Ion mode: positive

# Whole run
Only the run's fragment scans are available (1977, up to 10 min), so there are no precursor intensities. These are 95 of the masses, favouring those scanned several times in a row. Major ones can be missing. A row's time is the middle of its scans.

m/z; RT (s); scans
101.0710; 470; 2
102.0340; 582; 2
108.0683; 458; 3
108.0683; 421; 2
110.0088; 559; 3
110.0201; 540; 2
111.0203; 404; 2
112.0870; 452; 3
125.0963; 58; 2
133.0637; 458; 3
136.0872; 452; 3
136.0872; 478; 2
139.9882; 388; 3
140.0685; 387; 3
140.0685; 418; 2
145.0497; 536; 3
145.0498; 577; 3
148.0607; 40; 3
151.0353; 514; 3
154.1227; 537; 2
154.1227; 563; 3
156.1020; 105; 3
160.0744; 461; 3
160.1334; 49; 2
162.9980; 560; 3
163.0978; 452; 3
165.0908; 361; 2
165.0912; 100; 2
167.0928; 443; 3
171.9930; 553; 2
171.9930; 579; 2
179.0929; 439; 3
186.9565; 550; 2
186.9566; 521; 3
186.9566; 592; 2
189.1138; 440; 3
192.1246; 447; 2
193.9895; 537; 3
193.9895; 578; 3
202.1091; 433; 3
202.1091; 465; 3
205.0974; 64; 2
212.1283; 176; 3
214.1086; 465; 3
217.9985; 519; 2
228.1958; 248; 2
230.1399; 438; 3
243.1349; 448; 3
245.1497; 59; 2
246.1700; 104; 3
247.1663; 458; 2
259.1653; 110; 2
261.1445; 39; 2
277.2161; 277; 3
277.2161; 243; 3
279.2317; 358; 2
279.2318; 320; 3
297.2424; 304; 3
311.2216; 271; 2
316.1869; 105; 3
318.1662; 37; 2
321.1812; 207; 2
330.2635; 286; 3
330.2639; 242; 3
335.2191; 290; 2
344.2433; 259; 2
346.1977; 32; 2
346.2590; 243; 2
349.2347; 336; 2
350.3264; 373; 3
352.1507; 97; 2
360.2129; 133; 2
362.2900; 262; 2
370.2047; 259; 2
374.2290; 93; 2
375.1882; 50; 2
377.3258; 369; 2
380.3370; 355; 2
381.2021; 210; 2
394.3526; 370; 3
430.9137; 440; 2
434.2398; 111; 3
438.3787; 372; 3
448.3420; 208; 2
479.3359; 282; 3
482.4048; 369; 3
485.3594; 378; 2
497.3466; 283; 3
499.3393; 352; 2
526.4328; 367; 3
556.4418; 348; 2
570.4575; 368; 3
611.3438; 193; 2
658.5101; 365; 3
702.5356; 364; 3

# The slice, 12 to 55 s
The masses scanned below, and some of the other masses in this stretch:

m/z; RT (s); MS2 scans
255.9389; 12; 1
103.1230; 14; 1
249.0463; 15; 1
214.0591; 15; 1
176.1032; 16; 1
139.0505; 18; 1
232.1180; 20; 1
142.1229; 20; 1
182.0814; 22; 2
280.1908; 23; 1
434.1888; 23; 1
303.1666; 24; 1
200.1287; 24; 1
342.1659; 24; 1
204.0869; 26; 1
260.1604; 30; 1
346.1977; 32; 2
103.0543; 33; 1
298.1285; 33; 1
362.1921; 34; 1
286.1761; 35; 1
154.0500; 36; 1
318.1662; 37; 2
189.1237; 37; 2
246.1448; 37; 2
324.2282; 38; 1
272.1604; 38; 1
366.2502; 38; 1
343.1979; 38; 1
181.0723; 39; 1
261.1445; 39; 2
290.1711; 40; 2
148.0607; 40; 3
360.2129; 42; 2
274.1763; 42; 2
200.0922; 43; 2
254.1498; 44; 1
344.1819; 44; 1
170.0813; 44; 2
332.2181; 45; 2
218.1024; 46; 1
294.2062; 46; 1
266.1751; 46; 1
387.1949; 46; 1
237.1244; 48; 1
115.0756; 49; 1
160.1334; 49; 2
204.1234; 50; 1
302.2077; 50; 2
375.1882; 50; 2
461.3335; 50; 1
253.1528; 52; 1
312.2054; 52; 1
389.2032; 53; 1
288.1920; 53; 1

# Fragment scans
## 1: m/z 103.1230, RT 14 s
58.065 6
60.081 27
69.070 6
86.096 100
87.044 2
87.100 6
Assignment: [M+H]+ of C5H14N2, probably Cadaverine, NCCCCCN. (p = 0.73).
Assigned peaks: 58.065 C3H8N+ | 60.081 C3H10N+ | 86.096 C5H12N+
Ranked candidates for C5H14N2 [M+H]+: Cadaverine, NCCCCCN, p=73% | not listed, p=27%

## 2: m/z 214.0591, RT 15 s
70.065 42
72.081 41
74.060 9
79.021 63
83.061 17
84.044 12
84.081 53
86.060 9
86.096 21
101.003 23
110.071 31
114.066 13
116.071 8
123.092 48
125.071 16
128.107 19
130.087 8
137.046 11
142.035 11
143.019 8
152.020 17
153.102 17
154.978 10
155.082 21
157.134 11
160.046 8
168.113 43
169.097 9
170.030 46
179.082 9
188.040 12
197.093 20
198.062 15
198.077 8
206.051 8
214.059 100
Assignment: Tentative composition C6H13KN3O3+. A better scan would help confirm this.

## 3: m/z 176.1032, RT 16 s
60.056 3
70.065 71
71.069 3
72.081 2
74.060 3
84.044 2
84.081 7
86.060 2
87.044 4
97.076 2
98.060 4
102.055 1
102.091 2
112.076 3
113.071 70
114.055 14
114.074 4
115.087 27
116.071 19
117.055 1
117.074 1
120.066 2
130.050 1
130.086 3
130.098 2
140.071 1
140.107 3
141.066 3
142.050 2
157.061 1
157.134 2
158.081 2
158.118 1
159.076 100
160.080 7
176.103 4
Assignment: Citrulline, C6H13N3O3, [M+H]+, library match (level 2). SMILES NC(=O)NCCCC(N)C(=O)O.
Assigned peaks: 70.065 C4H8N+ | 86.060 C4H8NO+ | 97.076 C5H9N2+ | 113.071 C5H9N2O+ | 114.055 C5H8NO2+ | 115.087 C5H11N2O+ | 116.071 C5H10NO2+ | 130.098 C5H12N3O+ | 141.066 C6H9N2O2+ | 159.076 C6H11N2O3+ | 176.103 C6H14N3O3+ precursor

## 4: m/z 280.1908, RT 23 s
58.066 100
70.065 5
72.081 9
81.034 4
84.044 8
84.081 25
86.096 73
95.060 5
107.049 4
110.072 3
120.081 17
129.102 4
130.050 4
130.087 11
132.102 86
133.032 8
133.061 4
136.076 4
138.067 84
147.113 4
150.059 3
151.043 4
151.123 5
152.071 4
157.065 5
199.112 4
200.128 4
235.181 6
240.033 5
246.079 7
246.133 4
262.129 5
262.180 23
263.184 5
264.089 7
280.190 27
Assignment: C16H26NO3+; most likely C16H25NO3 as [M+H]+. No structure assigned. (p = 0.81).
Assigned peaks: 58.066 C3H8N+ | 70.065 C4H8N+ | 72.081 C4H10N+ | 84.044 C4H6NO+ | 84.081 C5H10N+ | 86.096 C5H12N+ | 107.049 C7H7O+ | 120.081 C8H10N+ | 130.087 C6H12NO2+ | 132.102 C6H14NO2+ | 152.071 C8H10NO2+ | 199.112 C14H15O+ | 262.180 C16H24NO2+ | 280.190 C16H26NO3+ precursor
Ranked candidates for C16H25NO3 [M+H]+: Axomadol, COc1cccc(C2(O)CC(O)CCC2CN(C)C)c1, p=14% | not listed, p=86%

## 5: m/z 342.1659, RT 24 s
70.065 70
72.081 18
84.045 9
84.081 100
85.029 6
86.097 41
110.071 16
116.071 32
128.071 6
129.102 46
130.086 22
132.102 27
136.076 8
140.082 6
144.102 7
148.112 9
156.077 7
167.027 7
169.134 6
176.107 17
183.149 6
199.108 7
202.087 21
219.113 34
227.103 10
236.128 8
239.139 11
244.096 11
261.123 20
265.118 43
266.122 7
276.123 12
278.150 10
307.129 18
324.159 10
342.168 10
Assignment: Reads as metal adduct ion. (p = 0.58)

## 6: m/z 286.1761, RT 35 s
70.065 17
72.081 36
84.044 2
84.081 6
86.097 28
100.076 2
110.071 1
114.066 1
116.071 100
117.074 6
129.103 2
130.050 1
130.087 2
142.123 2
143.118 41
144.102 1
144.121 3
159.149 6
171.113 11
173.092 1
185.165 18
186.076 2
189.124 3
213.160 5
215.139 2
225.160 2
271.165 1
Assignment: [M+H]+ of C13H23N3O4; a weak lead is Ala-Val-Pro, CC(N)C(=O)NC(C(=O)N1CCCC1C(=O)O)C(C)C or something close to it. (p = 0.51).
Assigned peaks: 70.065 C4H8N+ | 72.081 C4H10N+ | 84.081 C5H10N+ | 86.097 C5H12N+ | 116.071 C5H10NO2+ | 143.118 C7H15N2O+ | 159.149 C8H19N2O+ | 171.113 C8H15N2O2+ | 185.165 C10H21N2O+ | 213.160 C11H21N2O2+

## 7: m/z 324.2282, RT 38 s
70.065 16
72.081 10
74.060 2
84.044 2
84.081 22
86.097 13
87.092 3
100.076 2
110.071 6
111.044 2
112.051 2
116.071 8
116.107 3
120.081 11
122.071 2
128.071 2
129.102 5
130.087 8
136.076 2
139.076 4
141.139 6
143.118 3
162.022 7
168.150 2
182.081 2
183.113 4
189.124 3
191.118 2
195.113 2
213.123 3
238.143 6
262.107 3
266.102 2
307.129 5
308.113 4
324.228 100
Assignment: Tentative composition C17H30N3O3+. This spectrum alone may not be enough to confirm it. (p = 0.73).
Assigned peaks: 70.065 C4H8N+ | 72.081 C4H10N+ | 74.060 C3H8NO+ | 84.044 C4H6NO+ | 84.081 C5H10N+ | 86.097 C5H12N+ | 87.092 C4H11N2+ | 100.076 C5H10NO+ | 110.071 C5H8N3+ | 111.044 C6H7O2+ | 112.051 C4H6N3O+ | 116.071 C5H10NO2+ | 116.107 C6H14NO+ | 120.081 C8H10N+ | 122.071 C6H8N3+ | 128.071 C6H10NO2+ | 129.102 C6H13N2O+ | 130.087 C6H12NO2+ | 136.076 C8H10NO+ | 139.076 C8H11O2+ | 141.139 C8H17N2+ | 143.118 C7H15N2O+ | 168.150 C9H18N3+ | 182.081 C9H12NO3+ | 183.113 C9H15N2O2+ | 189.124 C8H17N2O3+ | 191.118 C11H15N2O+ | 195.113 C10H15N2O2+ | 213.123 C10H17N2O3+ | 238.143 C13H20NO3+ | 324.228 C17H30N3O3+ precursor
Ranked candidates for C17H29N3O3 [M+H]+: COc1cc(CCC(=O)NCCCNCCCCN)ccc1O (in silico), p=12% | not listed, p=88%

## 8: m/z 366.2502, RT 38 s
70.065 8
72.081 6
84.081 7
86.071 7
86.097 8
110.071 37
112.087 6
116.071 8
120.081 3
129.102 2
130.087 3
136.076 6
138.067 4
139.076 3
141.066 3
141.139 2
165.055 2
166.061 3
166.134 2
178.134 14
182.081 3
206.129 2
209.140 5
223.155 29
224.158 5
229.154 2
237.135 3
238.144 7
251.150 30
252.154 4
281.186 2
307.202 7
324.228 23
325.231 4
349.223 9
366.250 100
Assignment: Tentative composition C18H32N5O3+. (p = 0.70).
Assigned peaks: 70.065 C4H8N+ | 72.081 C4H10N+ | 84.081 C5H10N+ | 86.071 C3H8N3+ | 86.097 C5H12N+ | 110.071 C5H8N3+ | 112.087 C5H10N3+ | 116.071 C5H10NO2+ | 120.081 C8H10N+ | 129.102 C6H13N2O+ | 130.087 C6H12NO2+ | 136.076 C8H10NO+ | 138.067 C6H8N3O+ | 139.076 C8H11O2+ | 141.066 C6H9N2O2+ | 141.139 C8H17N2+ | 165.055 C9H9O3+ | 166.061 C7H8N3O2+ | 166.134 C9H16N3+ | 178.134 C10H16N3+ | 182.081 C9H12NO3+ | 206.129 C11H16N3O+ | 209.140 C10H17N4O+ | 223.155 C11H19N4O+ | 229.154 C11H21N2O3+ | 237.135 C11H17N4O2+ | 238.144 C13H20NO3+ | 251.150 C12H19N4O2+ | 281.186 C15H25N2O3+ | 307.202 C17H27N2O3+ | 324.228 C17H30N3O3+ | 349.223 C18H29N4O3+ | 366.250 C18H32N5O3+ precursor

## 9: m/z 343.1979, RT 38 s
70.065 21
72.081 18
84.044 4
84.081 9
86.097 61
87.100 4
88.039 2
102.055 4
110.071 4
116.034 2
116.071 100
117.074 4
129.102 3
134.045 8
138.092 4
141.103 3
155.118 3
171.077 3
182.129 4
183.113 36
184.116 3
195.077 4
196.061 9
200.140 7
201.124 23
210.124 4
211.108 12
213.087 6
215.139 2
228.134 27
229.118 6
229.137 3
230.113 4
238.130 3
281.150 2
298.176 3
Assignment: C15H27N4O5+; most likely C15H26N4O5 as [M+H]+. No structure assigned. (p = 0.98).
Assigned peaks: 70.065 C4H8N+ | 72.081 C4H10N+ | 84.044 C4H6NO+ | 84.081 C5H10N+ | 86.097 C5H12N+ | 102.055 C4H8NO2+ | 116.071 C5H10NO2+ | 134.045 C4H8NO4+ | 183.113 C9H15N2O2+ | 195.077 C9H11N2O3+ | 196.061 C9H10NO4+ | 200.140 C9H18N3O2+ | 201.124 C9H17N2O3+ | 211.108 C10H15N2O3+ | 213.087 C9H13N2O4+ | 228.134 C10H18N3O3+ | 229.118 C10H17N2O4+
Ranked candidates for C15H26N4O5 [M+H]+: Leu-Asn-Pro, CC(C)CC(N)C(=O)NC(CC(N)=O)C(=O)N1CCCC1C(=O)O, p=48% | Ile-Asn-Pro, CCC(C)C(N)C(=O)NC(CC(N)=O)C(=O)N1CCCC1C(=O)O, p=3% | not listed, p=49%

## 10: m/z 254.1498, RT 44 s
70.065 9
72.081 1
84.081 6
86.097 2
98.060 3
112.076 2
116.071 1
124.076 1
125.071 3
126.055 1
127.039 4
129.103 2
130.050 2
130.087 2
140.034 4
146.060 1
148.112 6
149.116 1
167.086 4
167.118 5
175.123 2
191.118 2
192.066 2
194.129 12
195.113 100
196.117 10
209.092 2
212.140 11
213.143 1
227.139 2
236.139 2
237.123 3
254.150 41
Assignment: C12H20N3O3+; most likely C12H19N3O3 as [M+H]+. No structure assigned. (p = 0.95).
Assigned peaks: 70.065 C4H8N+ | 84.081 C5H10N+ | 127.039 C6H7O3+ | 140.034 C6H6NO3+ | 148.112 C10H14N+ | 167.118 C9H15N2O+ | 194.129 C10H16N3O+ | 195.113 C10H15N2O2+ | 212.140 C10H18N3O2+ | 254.150 C12H20N3O3+ precursor
Ranked candidates for C12H19N3O3 [M+H]+: CC(=O)NCCCC1NC(=O)C2CCCN2C1=O (in silico), p=22% | not listed, p=78%

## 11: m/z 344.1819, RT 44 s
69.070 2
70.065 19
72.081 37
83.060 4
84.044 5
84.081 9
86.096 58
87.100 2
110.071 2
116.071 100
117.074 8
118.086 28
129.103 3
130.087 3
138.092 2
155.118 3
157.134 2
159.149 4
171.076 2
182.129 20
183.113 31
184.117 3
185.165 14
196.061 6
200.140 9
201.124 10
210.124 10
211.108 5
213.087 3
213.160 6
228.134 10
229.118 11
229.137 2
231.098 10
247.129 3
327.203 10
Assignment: [M+H]+ of C15H25N3O6; a weak lead is Leu-Asp-Pro, CC(C)CC(N)C(=O)NC(CC(=O)O)C(=O)N1CCCC1C(=O)O or something close to it. (p = 0.51).
Assigned peaks: 70.065 C4H8N+ | 72.081 C4H10N+ | 84.044 C4H6NO+ | 84.081 C5H10N+ | 86.096 C5H12N+ | 116.071 C5H10NO2+ | 118.086 C5H12NO2+ | 182.129 C9H16N3O+ | 183.113 C9H15N2O2+ | 185.165 C10H21N2O+ | 196.061 C9H10NO4+ | 200.140 C9H18N3O2+ | 201.124 C9H17N2O3+ | 210.124 C10H16N3O2+ | 211.108 C10H15N2O3+ | 213.160 C11H21N2O2+ | 228.134 C10H18N3O3+ | 229.118 C10H17N2O4+ | 231.098 C9H15N2O5+
Ranked candidates for C15H25N3O6 [M+H]+: Leu-Asp-Pro, CC(C)CC(N)C(=O)NC(CC(=O)O)C(=O)N1CCCC1C(=O)O, p=17% | Ile-Asp-Pro, CCC(C)C(N)C(=O)NC(CC(=O)O)C(=O)N1CCCC1C(=O)O, p=6% | not listed, p=77%

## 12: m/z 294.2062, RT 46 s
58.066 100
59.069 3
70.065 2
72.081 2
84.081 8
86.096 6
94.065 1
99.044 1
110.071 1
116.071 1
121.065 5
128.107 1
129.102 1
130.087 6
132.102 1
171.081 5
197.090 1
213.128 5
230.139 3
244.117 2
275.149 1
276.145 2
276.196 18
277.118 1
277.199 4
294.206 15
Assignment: Composition C17H28NO3+; not identified further. (p = 1.00).
Assigned peaks: 58.066 C3H8N+ | 84.081 C5H10N+ | 86.096 C5H12N+ | 121.065 C8H9O+ | 130.087 C6H12NO2+ | 213.128 C15H17O+ | 276.196 C17H26NO2+ | 294.206 C17H28NO3+ precursor

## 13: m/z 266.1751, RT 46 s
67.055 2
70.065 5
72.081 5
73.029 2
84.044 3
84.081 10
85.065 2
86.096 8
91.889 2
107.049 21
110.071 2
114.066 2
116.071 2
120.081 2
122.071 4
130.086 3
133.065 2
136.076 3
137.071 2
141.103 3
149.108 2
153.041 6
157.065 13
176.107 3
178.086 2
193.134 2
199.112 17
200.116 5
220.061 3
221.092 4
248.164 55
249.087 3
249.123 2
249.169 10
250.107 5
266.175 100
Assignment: Composition C15H24NO3+; not identified further. (p = 0.99).
Assigned peaks: 67.055 C5H7+ | 70.065 C4H8N+ | 72.081 C4H10N+ | 73.029 C3H5O2+ | 84.044 C4H6NO+ | 84.081 C5H10N+ | 85.065 C5H9O+ | 86.096 C5H12N+ | 107.049 C7H7O+ | 116.071 C5H10NO2+ | 130.086 C6H12NO2+ | 136.076 C8H10NO+ | 176.107 C11H14NO+ | 199.112 C14H15O+ | 248.164 C15H22NO2+ | 266.175 C15H24NO3+ precursor

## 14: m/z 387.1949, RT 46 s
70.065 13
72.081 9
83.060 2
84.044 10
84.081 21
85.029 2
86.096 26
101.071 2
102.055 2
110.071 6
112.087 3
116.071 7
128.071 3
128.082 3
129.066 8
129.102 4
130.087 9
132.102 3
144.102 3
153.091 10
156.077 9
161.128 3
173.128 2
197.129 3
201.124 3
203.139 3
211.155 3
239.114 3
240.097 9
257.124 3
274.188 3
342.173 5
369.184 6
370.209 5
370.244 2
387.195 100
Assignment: Losses from the precursor: H2O to 369.184, CH3NO to 342.173. Candidate ion formulas, none certain: C18H31N2O5S+ 0.72. The first would be C18H30N2O5S as [M+H]+. Assuming C18H31N2O5S+: assigned ions: 369.184 C18H29N2O4S+, 342.173 C17H28NO4S+, 203.139 C9H19N2O3+, 201.124 C9H17N2O3+, 197.129 C10H17N2O2+, 173.128 C8H17N2O2+, 161.128 C7H17N2O2+, 153.091 C9H13O2+, 144.102 C7H14NO2+, 132.102 C6H14NO2+, 130.087 C6H12NO2+, 129.102 C6H13N2O+, 129.066 C5H9N2O2+, 128.071 C6H10NO2+, 116.071 C5H10NO2+, 102.055 C4H8NO2+, 101.071 C4H9N2O+, 86.096 C5H12N+, 85.029 C4H5O2+, 84.081 C5H10N+, 84.044 C4H6NO+, 83.060 C4H7N2+, 72.081 C4H10N+, 70.065 C4H8N+.

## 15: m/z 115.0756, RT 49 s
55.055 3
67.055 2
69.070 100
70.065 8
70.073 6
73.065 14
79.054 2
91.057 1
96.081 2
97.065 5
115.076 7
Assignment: C6H11O2+; most likely C6H10O2 as [M+H]+. No structure assigned. (p = 0.99). Class: Lactones.
Assigned peaks: 69.070 C5H9+ | 73.065 C4H9O+ | 97.065 C6H9O+ | 115.076 C6H11O2+ precursor
Ranked candidates for C6H10O2 [M+H]+: Caprolactone, O=C1CCCCCO1, p=31% | 5-Hexanolide, CC1CCCC(=O)O1, p=5% | Gamma-Caprolactone, CCC1CCC(=O)O1, p=4% | not listed, p=60%

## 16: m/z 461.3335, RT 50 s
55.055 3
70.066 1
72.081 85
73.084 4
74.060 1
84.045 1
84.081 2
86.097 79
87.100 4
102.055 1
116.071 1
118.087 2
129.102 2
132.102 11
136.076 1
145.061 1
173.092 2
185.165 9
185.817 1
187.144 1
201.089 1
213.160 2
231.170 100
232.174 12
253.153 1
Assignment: Composition C22H45N4O6+; not identified further. (p = 0.98).
Assigned peaks: 72.081 C4H10N+ | 86.097 C5H12N+ | 132.102 C6H14NO2+ | 185.165 C10H21N2O+ | 231.170 C11H23N2O3+

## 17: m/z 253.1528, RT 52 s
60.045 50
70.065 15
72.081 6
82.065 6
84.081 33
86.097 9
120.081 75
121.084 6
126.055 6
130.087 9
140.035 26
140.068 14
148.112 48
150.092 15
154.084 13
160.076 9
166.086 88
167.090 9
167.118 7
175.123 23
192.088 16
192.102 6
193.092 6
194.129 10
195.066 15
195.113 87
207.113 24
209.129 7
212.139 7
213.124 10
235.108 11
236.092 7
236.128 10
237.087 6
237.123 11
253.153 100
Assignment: C11H22N2NaO3+; most likely C11H22N2O3 as [M+Na]+. No structure assigned. (p = 0.90).
Assigned peaks: 60.045 C2H6NO+ | 70.065 C4H8N+ | 72.081 C4H10N+ | 82.065 C5H8N+ | 84.081 C5H10N+ | 86.097 C5H12N+ | 120.081 C8H10N+ | 126.055 C6H8NO2+ | 130.087 C6H12NO2+ | 140.068 C5H11NNaO2+ | 148.112 C10H14N+ | 150.092 C9H12NO+ | 154.084 C6H13NNaO2+ | 166.086 C9H12NO2+ | 167.118 C9H15N2O+ | 175.123 C11H15N2+ | 253.153 C11H22N2NaO3+ precursor
Ranked candidates for C11H22N2O3 [M+Na]+: ValylIsoleucine, CCC(C)C(NC(=O)C(N)C(C)C)C(=O)O, p=4% | Valylleucine, CC(C)CC(NC(=O)C(N)C(C)C)C(=O)O, p=4% | H-Ile-Val-OH, CCC(C)C(N)C(=O)NC(C(=O)O)C(C)C, p=3% | Leucylvaline, CC(C)CC(N)C(=O)NC(C(=O)O)C(C)C, p=3% | not listed, p=86%

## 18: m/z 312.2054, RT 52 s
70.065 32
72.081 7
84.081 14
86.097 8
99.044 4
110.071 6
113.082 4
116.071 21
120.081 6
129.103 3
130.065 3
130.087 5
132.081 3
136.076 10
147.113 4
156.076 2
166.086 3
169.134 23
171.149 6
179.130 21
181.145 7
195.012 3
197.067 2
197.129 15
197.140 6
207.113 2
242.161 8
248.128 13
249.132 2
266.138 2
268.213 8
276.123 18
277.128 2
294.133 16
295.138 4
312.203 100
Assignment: Low-mass fragments fit 171.149 C9H19N2O+, 169.134 C9H17N2O+, 147.113 C6H15N2O2+, 136.076 C8H10NO+, 132.081 C9H10N+, 130.065 C9H8N+, 129.103 C6H13N2O+, 120.081 C8H10N+, 110.071 C5H8N3+, 99.044 C5H7O2+, 86.097 C5H12N+, 84.081 C5H10N+, 72.081 C4H10N+, 70.065 C4H8N+. Often a marker: 136.076 (tyrosine immonium), 120.081 (phenylalanine immonium), 110.071 (histidine immonium); isomers are possible.

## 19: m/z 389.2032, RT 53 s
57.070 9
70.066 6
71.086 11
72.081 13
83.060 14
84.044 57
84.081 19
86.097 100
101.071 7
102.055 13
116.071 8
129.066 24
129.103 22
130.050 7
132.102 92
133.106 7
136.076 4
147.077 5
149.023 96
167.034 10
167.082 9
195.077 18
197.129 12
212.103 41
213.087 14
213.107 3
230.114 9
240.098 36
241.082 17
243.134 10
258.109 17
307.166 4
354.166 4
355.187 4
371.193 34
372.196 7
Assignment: C16H29N4O7+; most likely C16H28N4O7 as [M+H]+. No structure assigned. (p = 1.00).
Assigned peaks: 57.070 C4H9+ | 70.066 C4H8N+ | 71.086 C5H11+ | 72.081 C4H10N+ | 83.060 C4H7N2+ | 84.044 C4H6NO+ | 84.081 C5H10N+ | 86.097 C5H12N+ | 101.071 C4H9N2O+ | 102.055 C4H8NO2+ | 116.071 C5H10NO2+ | 129.066 C5H9N2O2+ | 129.103 C6H13N2O+ | 130.050 C5H8NO3+ | 132.102 C6H14NO2+ | 147.077 C5H11N2O3+ | 149.023 C8H5O3+ | 167.034 C8H7O4+ | 167.082 C8H11N2O2+ | 195.077 C9H11N2O3+ | 197.129 C10H17N2O2+ | 212.103 C9H14N3O3+ | 213.087 C9H13N2O4+ | 230.114 C9H16N3O4+ | 240.098 C10H14N3O4+ | 241.082 C10H13N2O5+ | 243.134 C11H19N2O4+ | 258.109 C10H16N3O5+ | 354.166 C16H24N3O6+ | 371.193 C16H27N4O6+
Ranked candidates for C16H28N4O7 [M+H]+: Glu-Gln-Leu, CC(C)CC(NC(=O)C(CCC(N)=O)NC(=O)C(N)CCC(=O)O)C(=O)O, p=18% | Gln-Glu-Leu, CC(C)CC(NC(=O)C(CCC(=O)O)NC(=O)C(N)CCC(N)=O)C(=O)O, p=6% | Glu-Gln-Ile, CCC(C)C(NC(=O)C(CCC(N)=O)NC(=O)C(N)CCC(=O)O)C(=O)O, p=4% | not listed, p=72%

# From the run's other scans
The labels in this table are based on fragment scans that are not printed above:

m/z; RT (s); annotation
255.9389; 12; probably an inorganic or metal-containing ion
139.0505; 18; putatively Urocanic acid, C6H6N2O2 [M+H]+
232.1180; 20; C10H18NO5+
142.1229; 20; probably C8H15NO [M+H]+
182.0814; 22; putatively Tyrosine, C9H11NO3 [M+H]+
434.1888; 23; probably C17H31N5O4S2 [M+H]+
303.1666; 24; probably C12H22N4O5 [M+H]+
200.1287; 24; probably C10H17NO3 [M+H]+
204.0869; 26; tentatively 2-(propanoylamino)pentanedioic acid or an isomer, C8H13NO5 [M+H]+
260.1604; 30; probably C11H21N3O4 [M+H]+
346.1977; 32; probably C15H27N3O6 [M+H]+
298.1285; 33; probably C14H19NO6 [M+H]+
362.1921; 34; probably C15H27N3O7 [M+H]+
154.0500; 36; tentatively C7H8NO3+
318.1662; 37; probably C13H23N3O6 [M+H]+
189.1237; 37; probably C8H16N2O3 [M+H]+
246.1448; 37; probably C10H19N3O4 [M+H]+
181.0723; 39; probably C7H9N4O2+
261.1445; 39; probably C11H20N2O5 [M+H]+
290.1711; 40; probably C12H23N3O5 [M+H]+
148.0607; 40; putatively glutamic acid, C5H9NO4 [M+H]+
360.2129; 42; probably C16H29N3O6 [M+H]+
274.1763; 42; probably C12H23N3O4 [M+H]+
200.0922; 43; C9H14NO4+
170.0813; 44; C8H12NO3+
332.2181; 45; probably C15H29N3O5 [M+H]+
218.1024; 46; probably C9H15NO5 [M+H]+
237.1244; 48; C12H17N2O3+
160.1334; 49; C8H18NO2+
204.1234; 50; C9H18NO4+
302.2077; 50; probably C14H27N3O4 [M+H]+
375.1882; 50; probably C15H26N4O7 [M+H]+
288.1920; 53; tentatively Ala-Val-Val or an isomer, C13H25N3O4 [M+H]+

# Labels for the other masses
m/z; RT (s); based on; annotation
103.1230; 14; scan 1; likely Cadaverine, C5H14N2 [M+H]+
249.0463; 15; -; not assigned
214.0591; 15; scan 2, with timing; probably [M+K]+ of the molecule that gives 176.1032 (putatively Citrulline)
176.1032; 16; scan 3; putatively Citrulline, C6H13N3O3 [M+H]+
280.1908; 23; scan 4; probably C16H25NO3 [M+H]+
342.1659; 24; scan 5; probably a metal adduct ion
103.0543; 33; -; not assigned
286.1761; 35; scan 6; tentatively Ala-Val-Pro or an isomer, C13H23N3O4 [M+H]+
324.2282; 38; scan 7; tentatively C17H30N3O3+
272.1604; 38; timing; probably [M+H-H2O]+ of the molecule that gives 290.1711 (C12H23N3O5)
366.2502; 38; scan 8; tentatively C18H32N5O3+
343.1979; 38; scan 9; probably C15H26N4O5 [M+H]+
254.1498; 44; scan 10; probably C12H19N3O3 [M+H]+
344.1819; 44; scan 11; tentatively Leu-Asp-Pro or an isomer, C15H25N3O6 [M+H]+
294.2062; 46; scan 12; C17H28NO3+
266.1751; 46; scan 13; C15H24NO3+
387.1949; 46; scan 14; not assigned
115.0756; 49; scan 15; probably C6H10O2 [M+H]+
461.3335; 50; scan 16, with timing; probably [2M+H]+ of the molecule that gives 253.1528 (C11H22N2O3)
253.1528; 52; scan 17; probably C11H22N2O3 [M+Na]+
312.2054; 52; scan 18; not assigned
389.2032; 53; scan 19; probably C16H28N4O7 [M+H]+

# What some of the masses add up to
- At 16 s, 2 masses probably come from one molecule, putatively Citrulline (C6H13N3O3): 176.1032 [M+H]+ and 214.0591 [M+K]+.
- At 40 s, 2 masses probably come from one molecule, C12H23N3O5: 290.1711 [M+H]+ and 272.1604 [M+H-H2O]+.
- At 52 s, 2 masses probably come from one molecule, C11H22N2O3: 253.1528 [M+Na]+ and 461.3335 [2M+H]+.